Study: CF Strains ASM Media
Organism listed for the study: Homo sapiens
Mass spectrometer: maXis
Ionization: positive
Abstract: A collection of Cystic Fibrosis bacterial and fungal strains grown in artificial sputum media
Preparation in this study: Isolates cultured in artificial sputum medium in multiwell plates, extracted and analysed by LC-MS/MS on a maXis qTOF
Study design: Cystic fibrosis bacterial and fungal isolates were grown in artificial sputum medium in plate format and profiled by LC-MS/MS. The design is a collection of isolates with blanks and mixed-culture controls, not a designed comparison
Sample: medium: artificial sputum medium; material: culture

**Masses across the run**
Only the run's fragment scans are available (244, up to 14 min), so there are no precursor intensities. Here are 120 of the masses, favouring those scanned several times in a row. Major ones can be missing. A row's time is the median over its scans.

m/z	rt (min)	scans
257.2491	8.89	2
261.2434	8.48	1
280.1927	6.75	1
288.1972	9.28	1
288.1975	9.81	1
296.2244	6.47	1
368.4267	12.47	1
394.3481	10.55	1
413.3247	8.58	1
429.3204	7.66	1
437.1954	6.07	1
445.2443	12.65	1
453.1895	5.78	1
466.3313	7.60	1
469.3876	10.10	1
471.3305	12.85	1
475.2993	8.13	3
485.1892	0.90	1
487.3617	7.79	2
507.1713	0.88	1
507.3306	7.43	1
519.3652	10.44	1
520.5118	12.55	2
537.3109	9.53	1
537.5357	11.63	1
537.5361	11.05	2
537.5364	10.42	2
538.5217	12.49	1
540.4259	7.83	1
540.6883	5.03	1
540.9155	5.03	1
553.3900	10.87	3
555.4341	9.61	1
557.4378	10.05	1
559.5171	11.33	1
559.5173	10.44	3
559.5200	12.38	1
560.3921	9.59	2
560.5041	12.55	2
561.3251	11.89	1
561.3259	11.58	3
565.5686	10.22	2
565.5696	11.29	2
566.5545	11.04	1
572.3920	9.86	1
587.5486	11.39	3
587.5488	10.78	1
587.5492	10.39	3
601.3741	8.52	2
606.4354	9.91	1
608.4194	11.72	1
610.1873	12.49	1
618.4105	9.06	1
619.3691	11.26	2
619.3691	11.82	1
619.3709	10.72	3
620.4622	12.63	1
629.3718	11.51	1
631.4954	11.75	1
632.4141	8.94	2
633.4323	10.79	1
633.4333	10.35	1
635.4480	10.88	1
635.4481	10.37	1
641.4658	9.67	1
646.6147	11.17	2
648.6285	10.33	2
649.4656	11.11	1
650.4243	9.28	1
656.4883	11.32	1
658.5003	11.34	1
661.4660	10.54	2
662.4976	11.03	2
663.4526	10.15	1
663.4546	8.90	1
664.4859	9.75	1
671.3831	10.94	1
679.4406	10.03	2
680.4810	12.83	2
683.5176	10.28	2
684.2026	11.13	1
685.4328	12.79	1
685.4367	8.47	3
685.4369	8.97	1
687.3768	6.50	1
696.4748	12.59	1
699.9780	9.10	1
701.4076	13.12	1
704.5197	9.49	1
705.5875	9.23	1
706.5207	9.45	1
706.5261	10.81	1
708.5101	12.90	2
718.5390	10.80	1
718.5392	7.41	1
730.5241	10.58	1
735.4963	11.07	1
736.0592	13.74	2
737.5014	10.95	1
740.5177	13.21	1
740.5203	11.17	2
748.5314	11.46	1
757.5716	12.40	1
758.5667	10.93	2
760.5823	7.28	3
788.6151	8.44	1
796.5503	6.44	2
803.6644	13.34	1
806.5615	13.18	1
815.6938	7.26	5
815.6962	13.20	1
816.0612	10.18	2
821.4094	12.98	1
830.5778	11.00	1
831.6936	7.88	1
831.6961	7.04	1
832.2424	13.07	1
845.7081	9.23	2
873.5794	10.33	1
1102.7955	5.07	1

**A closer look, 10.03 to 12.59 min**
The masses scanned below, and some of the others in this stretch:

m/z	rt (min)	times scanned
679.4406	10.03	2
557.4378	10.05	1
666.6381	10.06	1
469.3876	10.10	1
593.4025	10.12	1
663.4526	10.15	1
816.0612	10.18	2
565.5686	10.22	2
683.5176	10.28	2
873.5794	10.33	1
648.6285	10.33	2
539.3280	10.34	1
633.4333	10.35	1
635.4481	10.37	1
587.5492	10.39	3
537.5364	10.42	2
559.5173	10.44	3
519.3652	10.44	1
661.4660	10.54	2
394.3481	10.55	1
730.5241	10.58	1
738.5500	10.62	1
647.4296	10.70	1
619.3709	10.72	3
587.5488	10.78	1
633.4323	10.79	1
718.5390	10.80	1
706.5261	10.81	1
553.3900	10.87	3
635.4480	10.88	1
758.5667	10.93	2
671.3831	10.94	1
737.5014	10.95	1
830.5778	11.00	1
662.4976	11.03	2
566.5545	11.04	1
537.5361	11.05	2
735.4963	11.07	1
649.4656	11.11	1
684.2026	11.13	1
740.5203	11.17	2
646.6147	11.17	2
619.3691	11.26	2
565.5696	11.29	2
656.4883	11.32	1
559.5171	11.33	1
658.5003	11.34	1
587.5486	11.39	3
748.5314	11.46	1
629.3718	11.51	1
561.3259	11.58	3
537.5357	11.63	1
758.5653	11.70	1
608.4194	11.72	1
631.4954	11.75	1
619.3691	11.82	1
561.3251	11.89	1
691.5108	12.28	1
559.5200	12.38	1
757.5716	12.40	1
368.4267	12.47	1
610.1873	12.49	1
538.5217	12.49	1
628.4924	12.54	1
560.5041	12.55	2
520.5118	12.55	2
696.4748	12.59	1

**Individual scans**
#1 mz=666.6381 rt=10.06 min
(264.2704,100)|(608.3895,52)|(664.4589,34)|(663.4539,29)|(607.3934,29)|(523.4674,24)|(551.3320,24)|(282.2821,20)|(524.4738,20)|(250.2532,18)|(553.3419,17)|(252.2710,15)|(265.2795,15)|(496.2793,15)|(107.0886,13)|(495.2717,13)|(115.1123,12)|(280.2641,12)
Tentatively the lipid Cer 42:1;O3 (C42H83NO4, [M+H]+). Much of the strong signal is not assigned to this ion.

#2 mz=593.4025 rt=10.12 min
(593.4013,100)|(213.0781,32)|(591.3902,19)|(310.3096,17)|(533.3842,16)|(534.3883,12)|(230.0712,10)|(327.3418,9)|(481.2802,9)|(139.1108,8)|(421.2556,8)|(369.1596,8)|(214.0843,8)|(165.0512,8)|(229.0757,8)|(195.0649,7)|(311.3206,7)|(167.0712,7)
Ion C32H58NaO8+, likely [M+Na]+ of C32H58O8; structure open.

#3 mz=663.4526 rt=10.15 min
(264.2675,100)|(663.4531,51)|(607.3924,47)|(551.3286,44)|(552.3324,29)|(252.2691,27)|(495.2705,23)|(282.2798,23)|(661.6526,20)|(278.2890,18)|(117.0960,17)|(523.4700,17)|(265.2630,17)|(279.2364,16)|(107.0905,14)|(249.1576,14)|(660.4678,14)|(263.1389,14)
Ion formula C42H64O4P+; adduct and structure open. A better scan would help confirm this. Much of the strong signal is not assigned to this ion.

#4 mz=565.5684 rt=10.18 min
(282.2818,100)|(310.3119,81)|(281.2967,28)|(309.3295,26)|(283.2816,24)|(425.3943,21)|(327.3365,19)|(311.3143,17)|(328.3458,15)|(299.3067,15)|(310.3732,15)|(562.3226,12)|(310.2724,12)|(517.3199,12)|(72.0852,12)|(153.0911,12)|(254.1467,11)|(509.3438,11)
Tentative composition C36H73N2O2+.

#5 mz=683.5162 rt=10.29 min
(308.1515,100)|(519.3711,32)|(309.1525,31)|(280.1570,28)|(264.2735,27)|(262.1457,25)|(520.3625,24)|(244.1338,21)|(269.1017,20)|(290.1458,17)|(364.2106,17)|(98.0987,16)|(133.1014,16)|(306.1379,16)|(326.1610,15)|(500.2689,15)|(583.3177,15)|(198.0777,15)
Low-mass fragments fit 133.1014 C10H13+. No formula scored well. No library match.

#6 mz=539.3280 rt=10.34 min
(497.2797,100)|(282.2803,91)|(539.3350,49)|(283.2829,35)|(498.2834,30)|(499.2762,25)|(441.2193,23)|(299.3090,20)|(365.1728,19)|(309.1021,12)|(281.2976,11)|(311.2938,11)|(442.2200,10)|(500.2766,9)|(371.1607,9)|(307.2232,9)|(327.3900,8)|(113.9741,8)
Tentative composition C31H49NaO4P+. Another ion of the same compound would help confirm this.

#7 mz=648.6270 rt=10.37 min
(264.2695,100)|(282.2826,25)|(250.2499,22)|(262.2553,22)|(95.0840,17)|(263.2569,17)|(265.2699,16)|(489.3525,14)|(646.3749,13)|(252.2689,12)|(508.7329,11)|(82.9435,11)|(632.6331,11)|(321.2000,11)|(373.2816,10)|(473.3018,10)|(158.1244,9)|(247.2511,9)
Likely the lipid Cer 42:2;O2 (C42H81NO3, [M+H]+).

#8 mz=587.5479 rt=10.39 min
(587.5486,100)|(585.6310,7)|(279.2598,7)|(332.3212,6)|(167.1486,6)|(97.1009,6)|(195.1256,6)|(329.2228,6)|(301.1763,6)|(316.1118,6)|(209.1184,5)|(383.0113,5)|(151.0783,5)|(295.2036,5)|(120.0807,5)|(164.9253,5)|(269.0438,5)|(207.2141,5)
Ion formula C36H72N2NaO2+; adduct and structure open. Another ion of the same compound would help confirm this.

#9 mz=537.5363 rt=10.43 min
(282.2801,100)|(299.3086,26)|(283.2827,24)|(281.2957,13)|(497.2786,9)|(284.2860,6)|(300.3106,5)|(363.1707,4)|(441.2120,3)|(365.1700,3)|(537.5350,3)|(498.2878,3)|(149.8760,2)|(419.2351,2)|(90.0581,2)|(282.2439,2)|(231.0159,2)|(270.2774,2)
[M+H]+ of C34H68N2O2; a weak lead is N-[2-(hexadecanoylamino)ethyl]hexadecanamide, CCCCCCCCCCCCCCCC(=O)NCCNC(=O)CCCCCCCCCCCCCCC or something close to it. A better scan would help confirm this. (p = 0.56).
Peak assignments:
  281.2957 C18H37N2+
  282.2801 C18H36NO+
  537.5350 C34H69N2O2+ (precursor)

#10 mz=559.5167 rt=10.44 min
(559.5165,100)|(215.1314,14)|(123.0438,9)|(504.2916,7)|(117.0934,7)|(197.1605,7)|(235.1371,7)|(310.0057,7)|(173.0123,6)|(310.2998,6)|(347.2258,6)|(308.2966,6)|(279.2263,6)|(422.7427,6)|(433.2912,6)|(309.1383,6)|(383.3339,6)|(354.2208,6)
Appears at about the same time as scan 9, and the two masses fit one molecule, C34H68N2O2, as [M+H]+ there and [M+Na]+ here. The ion is then C34H68N2NaO2+.

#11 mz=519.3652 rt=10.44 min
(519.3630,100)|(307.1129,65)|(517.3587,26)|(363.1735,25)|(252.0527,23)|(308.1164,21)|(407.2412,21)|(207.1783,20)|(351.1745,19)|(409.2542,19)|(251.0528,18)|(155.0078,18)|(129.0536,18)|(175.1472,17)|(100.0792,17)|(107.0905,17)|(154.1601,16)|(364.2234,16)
Low-mass fragments fit 154.1601 C10H20N+. No formula scored well. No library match.

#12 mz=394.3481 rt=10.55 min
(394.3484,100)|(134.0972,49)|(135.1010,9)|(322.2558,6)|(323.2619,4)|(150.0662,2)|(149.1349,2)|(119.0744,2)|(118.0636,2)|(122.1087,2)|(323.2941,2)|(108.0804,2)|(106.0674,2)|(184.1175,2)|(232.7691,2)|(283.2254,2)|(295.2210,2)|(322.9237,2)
[M+H]+ of C28H43N, probably DODPA, CC(C)(C)CC(C)(C)c1ccc(Nc2ccc(C(C)(C)CC(C)(C)C)cc2)cc1. (p = 0.73).
Peak assignments:
  108.0804 C7H10N+
  134.0972 C9H12N+
  322.2558 C23H32N+ from *C(C)(C)c1ccc(Nc2ccc(C(C)(C)CC(C)(C)C)cc2)cc1
  394.3484 C28H44N+ (precursor)
Chance of each structure for C28H43N [M+H]+:
  DODPA, CC(C)(C)CC(C)(C)c1ccc(Nc2ccc(C(C)(C)CC(C)(C)C)cc2)cc1, p=73%
  other, p=27%

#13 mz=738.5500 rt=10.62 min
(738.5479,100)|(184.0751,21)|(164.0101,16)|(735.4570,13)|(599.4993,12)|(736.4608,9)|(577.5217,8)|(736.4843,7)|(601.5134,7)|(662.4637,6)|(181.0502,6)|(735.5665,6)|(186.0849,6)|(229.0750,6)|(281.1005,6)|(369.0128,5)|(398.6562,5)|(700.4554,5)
No formula scored well. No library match.

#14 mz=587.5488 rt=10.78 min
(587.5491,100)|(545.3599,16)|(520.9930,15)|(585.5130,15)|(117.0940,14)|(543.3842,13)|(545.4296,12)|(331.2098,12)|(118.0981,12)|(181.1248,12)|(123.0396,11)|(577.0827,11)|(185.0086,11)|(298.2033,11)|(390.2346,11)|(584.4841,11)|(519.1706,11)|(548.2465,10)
Tentative composition C36H72N2NaO2+. Another ion of the same compound would help confirm this. Much of the strong signal is not assigned to this ion.

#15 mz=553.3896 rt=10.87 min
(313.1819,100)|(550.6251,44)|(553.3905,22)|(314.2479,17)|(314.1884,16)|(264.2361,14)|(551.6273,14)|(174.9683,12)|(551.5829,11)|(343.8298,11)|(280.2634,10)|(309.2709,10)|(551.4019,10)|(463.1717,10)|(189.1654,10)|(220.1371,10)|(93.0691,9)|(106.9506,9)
[M+Na]+ of C33H54O5; a weak lead is vitamin e succinate, Cc1c(C)c2c(c(C)c1OC(=O)CCC(=O)O)CCC(C)(CCCC(C)CCCC(C)CCCC(C)C)O2 or something close to it. A better scan would help confirm this. (p = 0.53).
Peak assignments:
  93.0691 C7H9+
  189.1654 C14H21+
  313.1819 C20H25O3+
  553.3905 C33H54NaO5+ (precursor)

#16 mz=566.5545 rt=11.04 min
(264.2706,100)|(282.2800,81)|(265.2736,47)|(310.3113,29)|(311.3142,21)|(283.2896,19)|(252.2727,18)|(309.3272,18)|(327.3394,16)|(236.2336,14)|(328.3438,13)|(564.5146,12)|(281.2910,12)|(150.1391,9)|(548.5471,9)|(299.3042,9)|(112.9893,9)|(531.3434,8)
Tentatively the lipid Cer 36:1;O2 (C36H71NO3, [M+H]+). A better scan would help confirm this. (p = 0.66).
Peak assignments:
  264.2706 C18H34N+
  282.2800 C18H36NO+
  310.3113 C20H40NO+

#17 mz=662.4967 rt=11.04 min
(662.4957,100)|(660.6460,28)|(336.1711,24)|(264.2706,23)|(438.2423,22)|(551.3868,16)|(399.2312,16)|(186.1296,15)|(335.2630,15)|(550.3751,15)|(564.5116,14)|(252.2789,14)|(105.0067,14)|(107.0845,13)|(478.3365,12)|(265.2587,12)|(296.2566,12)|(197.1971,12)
Tentative composition C37H69NNaO7+. Another ion of the same compound would help confirm this.

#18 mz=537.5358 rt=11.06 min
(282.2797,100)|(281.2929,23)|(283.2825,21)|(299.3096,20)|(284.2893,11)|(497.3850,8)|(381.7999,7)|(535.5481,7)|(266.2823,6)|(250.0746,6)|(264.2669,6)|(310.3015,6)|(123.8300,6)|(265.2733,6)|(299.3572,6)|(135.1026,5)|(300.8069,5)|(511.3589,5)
Ion C34H69N2O2+, likely [M+H]+ of C34H68N2O2; structure open. (p = 0.74). Likely class: Fatty Acyls.
Peak assignments:
  264.2669 C18H34N+
  266.2823 C18H36N+
  281.2929 C18H37N2+
  282.2797 C18H36NO+
Chance of each structure for C34H68N2O2 [M+H]+:
  N-[2-(hexadecanoylamino)ethyl]hexadecanamide, CCCCCCCCCCCCCCCC(=O)NCCNC(=O)CCCCCCCCCCCCCCC, p=38%
  2-hexyl-N-[2-(2-hexyldecanoylamino)ethyl]decanamide, CCCCCCCCC(CCCCCC)C(=O)NCCNC(=O)C(CCCCCC)CCCCCCCC, p=3%
  other, p=59%

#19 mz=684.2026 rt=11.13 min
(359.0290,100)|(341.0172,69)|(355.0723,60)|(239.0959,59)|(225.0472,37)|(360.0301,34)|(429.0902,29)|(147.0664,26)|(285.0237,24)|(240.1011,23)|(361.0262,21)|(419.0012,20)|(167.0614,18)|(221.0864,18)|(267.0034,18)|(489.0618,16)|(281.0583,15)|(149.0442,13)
Likely siloxane background ion. A better scan would help confirm this. (p = 0.93)

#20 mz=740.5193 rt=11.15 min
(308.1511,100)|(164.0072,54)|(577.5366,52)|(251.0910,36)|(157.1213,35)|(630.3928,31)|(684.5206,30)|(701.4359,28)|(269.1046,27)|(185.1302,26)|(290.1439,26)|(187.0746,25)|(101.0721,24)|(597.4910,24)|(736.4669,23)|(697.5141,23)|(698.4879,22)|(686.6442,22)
Tentative composition C39H76NNaO8P+. (p = 0.78). Likely class: Glycerophospholipids. A better scan would help confirm this.
Peak assignments:
  157.1213 C9H17O2+
  164.0072 C2H8NNaO4P+
  697.5141 C38H75NaO7P+

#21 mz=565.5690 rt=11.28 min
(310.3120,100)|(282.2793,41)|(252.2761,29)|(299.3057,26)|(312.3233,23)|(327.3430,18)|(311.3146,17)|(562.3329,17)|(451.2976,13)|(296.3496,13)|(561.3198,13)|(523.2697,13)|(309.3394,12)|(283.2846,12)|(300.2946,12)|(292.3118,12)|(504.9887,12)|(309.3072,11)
Tentative composition C36H73N2O2+. A better scan would help confirm this. Much of the strong signal is not assigned to this ion.

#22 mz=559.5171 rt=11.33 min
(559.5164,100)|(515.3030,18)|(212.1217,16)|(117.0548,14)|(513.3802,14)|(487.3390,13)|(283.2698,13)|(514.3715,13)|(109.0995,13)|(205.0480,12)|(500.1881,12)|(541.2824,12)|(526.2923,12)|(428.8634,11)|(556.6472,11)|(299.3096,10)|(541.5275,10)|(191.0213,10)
Tentative composition C34H68N2NaO2+. Another ion of the same compound would help confirm this.

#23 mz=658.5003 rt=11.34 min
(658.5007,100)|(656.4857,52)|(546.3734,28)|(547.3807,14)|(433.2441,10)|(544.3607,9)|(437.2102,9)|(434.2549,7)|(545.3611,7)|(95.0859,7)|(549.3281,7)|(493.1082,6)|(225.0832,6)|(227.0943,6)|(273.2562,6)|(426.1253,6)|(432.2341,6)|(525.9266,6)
Tentative composition C38H69NNaO6+. Another ion of the same compound would help confirm this. (p = 0.53).
Peak assignments:
  95.0859 C7H11+
  432.2341 C22H35NNaO6+
  434.2549 C22H37NNaO6+
  544.3607 C30H51NNaO6+
  546.3734 C30H53NNaO6+
  658.5007 C38H69NNaO6+ (precursor)

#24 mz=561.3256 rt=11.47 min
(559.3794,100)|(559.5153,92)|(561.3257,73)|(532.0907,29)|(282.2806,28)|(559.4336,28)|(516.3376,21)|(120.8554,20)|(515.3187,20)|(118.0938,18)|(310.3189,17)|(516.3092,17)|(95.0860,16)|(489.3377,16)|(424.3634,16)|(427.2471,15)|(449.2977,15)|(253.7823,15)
Losses from the precursor: CH2O2 to 515.3187. Low-mass fragments fit 95.0860 C7H11+. No formula scored well. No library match.

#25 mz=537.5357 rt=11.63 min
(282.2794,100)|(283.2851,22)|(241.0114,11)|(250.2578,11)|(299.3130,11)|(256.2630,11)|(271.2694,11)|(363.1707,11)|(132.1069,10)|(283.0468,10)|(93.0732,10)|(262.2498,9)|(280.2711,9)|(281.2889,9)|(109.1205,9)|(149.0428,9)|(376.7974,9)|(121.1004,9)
Tentative composition C34H69N2O2+. (p = 0.89).
Peak assignments:
  121.1004 C9H13+
  256.2630 C16H34NO+
  282.2794 C18H36NO+
Chance of each structure for C34H68N2O2 [M+H]+:
  N-[2-(hexadecanoylamino)ethyl]hexadecanamide, CCCCCCCCCCCCCCCC(=O)NCCNC(=O)CCCCCCCCCCCCCCC, p=38%
  2-hexyl-N-[2-(2-hexyldecanoylamino)ethyl]decanamide, CCCCCCCCC(CCCCCC)C(=O)NCCNC(=O)C(CCCCCC)CCCCCCCC, p=3%
  other, p=59%

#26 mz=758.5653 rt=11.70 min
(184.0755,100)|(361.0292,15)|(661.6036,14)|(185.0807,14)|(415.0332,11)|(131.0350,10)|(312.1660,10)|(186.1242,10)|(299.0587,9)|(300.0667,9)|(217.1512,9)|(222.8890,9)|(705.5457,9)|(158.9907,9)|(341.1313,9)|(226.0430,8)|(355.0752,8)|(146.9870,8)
Tentatively the lipid PC 34:2 (C42H80NO8P, [M+H]+). (p = 0.63).
Peak assignments:
  131.0350 C5H7O4+
  184.0755 C12H10NO+
  705.5457 C39H78O8P+

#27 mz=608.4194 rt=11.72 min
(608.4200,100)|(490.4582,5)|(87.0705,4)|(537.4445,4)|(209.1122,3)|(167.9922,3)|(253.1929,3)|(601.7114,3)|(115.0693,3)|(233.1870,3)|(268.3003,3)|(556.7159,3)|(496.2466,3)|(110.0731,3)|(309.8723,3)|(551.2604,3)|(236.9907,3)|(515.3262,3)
Tentative composition C38H55N3NaO2+. Another ion of the same compound would help confirm this.

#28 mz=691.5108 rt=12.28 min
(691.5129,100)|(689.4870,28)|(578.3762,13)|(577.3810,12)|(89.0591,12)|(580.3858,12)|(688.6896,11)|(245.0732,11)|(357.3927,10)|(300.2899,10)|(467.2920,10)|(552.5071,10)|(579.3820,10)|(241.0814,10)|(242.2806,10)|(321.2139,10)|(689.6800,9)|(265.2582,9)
Tentative composition C39H72NaO8+. Another ion of the same compound would help confirm this.

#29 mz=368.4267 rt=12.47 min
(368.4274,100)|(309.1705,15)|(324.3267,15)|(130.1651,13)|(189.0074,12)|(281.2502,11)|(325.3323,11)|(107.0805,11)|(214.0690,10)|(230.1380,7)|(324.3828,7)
Tentative composition C25H54N+. A better scan would help confirm this.

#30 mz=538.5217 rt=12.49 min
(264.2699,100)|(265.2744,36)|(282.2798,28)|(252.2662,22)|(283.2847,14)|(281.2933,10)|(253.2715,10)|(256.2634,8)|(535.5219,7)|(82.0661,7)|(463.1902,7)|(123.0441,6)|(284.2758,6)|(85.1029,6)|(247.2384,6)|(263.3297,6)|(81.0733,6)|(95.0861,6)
Lipid: Cer 18:1;O2/16:0 (C34H67NO3, [M+H]+). Double-bond positions are not determined.
Peak assignments:
  82.0661 C5H8N+
  95.0861 C7H11+
  123.0441 C7H7O2+
  256.2634 C16H34NO+
  264.2699 C18H34N+
  282.2798 C18H36NO+

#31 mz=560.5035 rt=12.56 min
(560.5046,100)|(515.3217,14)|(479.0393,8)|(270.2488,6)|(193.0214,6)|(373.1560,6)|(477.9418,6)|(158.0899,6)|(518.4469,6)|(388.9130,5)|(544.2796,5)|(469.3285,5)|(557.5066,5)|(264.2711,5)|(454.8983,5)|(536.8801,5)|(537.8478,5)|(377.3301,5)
Comes out with scan 30, and together they fit one molecule, C34H67NO3, as [M+H]+ there and [M+Na]+ here. That would make the ion C34H67NNaO3+.

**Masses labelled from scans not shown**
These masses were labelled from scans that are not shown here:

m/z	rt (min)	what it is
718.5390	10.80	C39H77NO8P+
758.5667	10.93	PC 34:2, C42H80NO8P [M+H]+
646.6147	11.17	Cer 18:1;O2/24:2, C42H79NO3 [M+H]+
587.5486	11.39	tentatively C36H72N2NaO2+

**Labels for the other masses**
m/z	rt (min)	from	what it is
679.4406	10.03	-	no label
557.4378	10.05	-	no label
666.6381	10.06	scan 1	tentatively Cer 42:1;O3, C42H83NO4 [M+H]+ (the spectrum may be mixed)
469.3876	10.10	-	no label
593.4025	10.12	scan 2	probably C32H58O8 [M+Na]+
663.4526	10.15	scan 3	probably C42H64O4P+ (the spectrum may be mixed)
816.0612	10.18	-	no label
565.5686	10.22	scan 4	tentatively C36H73N2O2+
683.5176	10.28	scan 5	no label
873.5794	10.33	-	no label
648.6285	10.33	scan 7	likely Cer 42:2;O2, C42H81NO3 [M+H]+
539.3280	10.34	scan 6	tentatively C31H49NaO4P+
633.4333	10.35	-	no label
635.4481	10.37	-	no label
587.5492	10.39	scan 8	probably C36H72N2NaO2+
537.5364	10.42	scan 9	tentatively N-[2-(hexadecanoylamino)ethyl]hexadecanamide or an isomer, C34H68N2O2 [M+H]+, usually a lab contaminant
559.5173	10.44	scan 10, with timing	probably [M+Na]+ of the molecule that gives 537.5364 (tentatively N-[2-(hexadecanoylamino)ethyl]hexadecanamide or an isomer), usually a lab contaminant
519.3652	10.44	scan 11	no label
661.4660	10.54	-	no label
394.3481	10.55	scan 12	likely DODPA, C28H43N [M+H]+, usually a lab contaminant
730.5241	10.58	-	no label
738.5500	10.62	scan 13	no label
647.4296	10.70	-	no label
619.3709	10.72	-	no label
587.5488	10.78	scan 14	tentatively C36H72N2NaO2+ (the spectrum may be mixed)
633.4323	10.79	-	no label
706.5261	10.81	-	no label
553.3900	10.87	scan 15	tentatively vitamin e succinate or an isomer, C33H54O5 [M+Na]+
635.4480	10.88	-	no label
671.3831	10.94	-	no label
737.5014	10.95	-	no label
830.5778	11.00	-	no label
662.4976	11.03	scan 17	tentatively C37H69NNaO7+
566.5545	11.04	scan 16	tentatively Cer 36:1;O2, C36H71NO3 [M+H]+
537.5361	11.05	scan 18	probably C34H68N2O2 [M+H]+
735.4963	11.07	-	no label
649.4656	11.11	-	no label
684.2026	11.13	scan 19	probably a siloxane background ion
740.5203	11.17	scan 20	tentatively C39H76NNaO8P+
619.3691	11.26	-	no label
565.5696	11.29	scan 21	tentatively C36H73N2O2+ (the spectrum may be mixed)
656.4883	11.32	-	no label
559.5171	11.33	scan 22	tentatively C34H68N2NaO2+
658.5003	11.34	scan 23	tentatively C38H69NNaO6+
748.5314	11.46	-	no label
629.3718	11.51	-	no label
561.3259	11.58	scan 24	no label
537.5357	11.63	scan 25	tentatively C34H69N2O2+
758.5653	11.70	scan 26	tentatively PC 34:2, C42H80NO8P [M+H]+
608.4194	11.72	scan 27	tentatively C38H55N3NaO2+
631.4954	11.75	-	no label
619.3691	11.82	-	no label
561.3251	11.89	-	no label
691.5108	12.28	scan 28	tentatively C39H72NaO8+
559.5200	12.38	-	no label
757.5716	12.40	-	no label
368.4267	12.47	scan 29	tentatively C25H54N+
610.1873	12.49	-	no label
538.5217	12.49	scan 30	Cer 18:1;O2/16:0, C34H67NO3 [M+H]+
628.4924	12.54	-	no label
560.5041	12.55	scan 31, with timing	probably [M+Na]+ of the molecule that gives 538.5217 (Cer 18:1;O2/16:0)
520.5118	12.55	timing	probably [M+H-H2O]+ of the molecule that gives 538.5217 (Cer 18:1;O2/16:0)
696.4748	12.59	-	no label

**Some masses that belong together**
- At 10.42 min, 2 masses probably come from one molecule, tentatively N-[2-(hexadecanoylamino)ethyl]hexadecanamide or an isomer (C34H68N2O2), usually a lab contaminant: 537.5364 [M+H]+ and 559.5173 [M+Na]+.
- At 12.49 min, 3 masses probably come from one molecule, Cer 18:1;O2/16:0 (C34H67NO3): 538.5217 [M+H]+, 560.5041 [M+Na]+ and 520.5118 [M+H-H2O]+.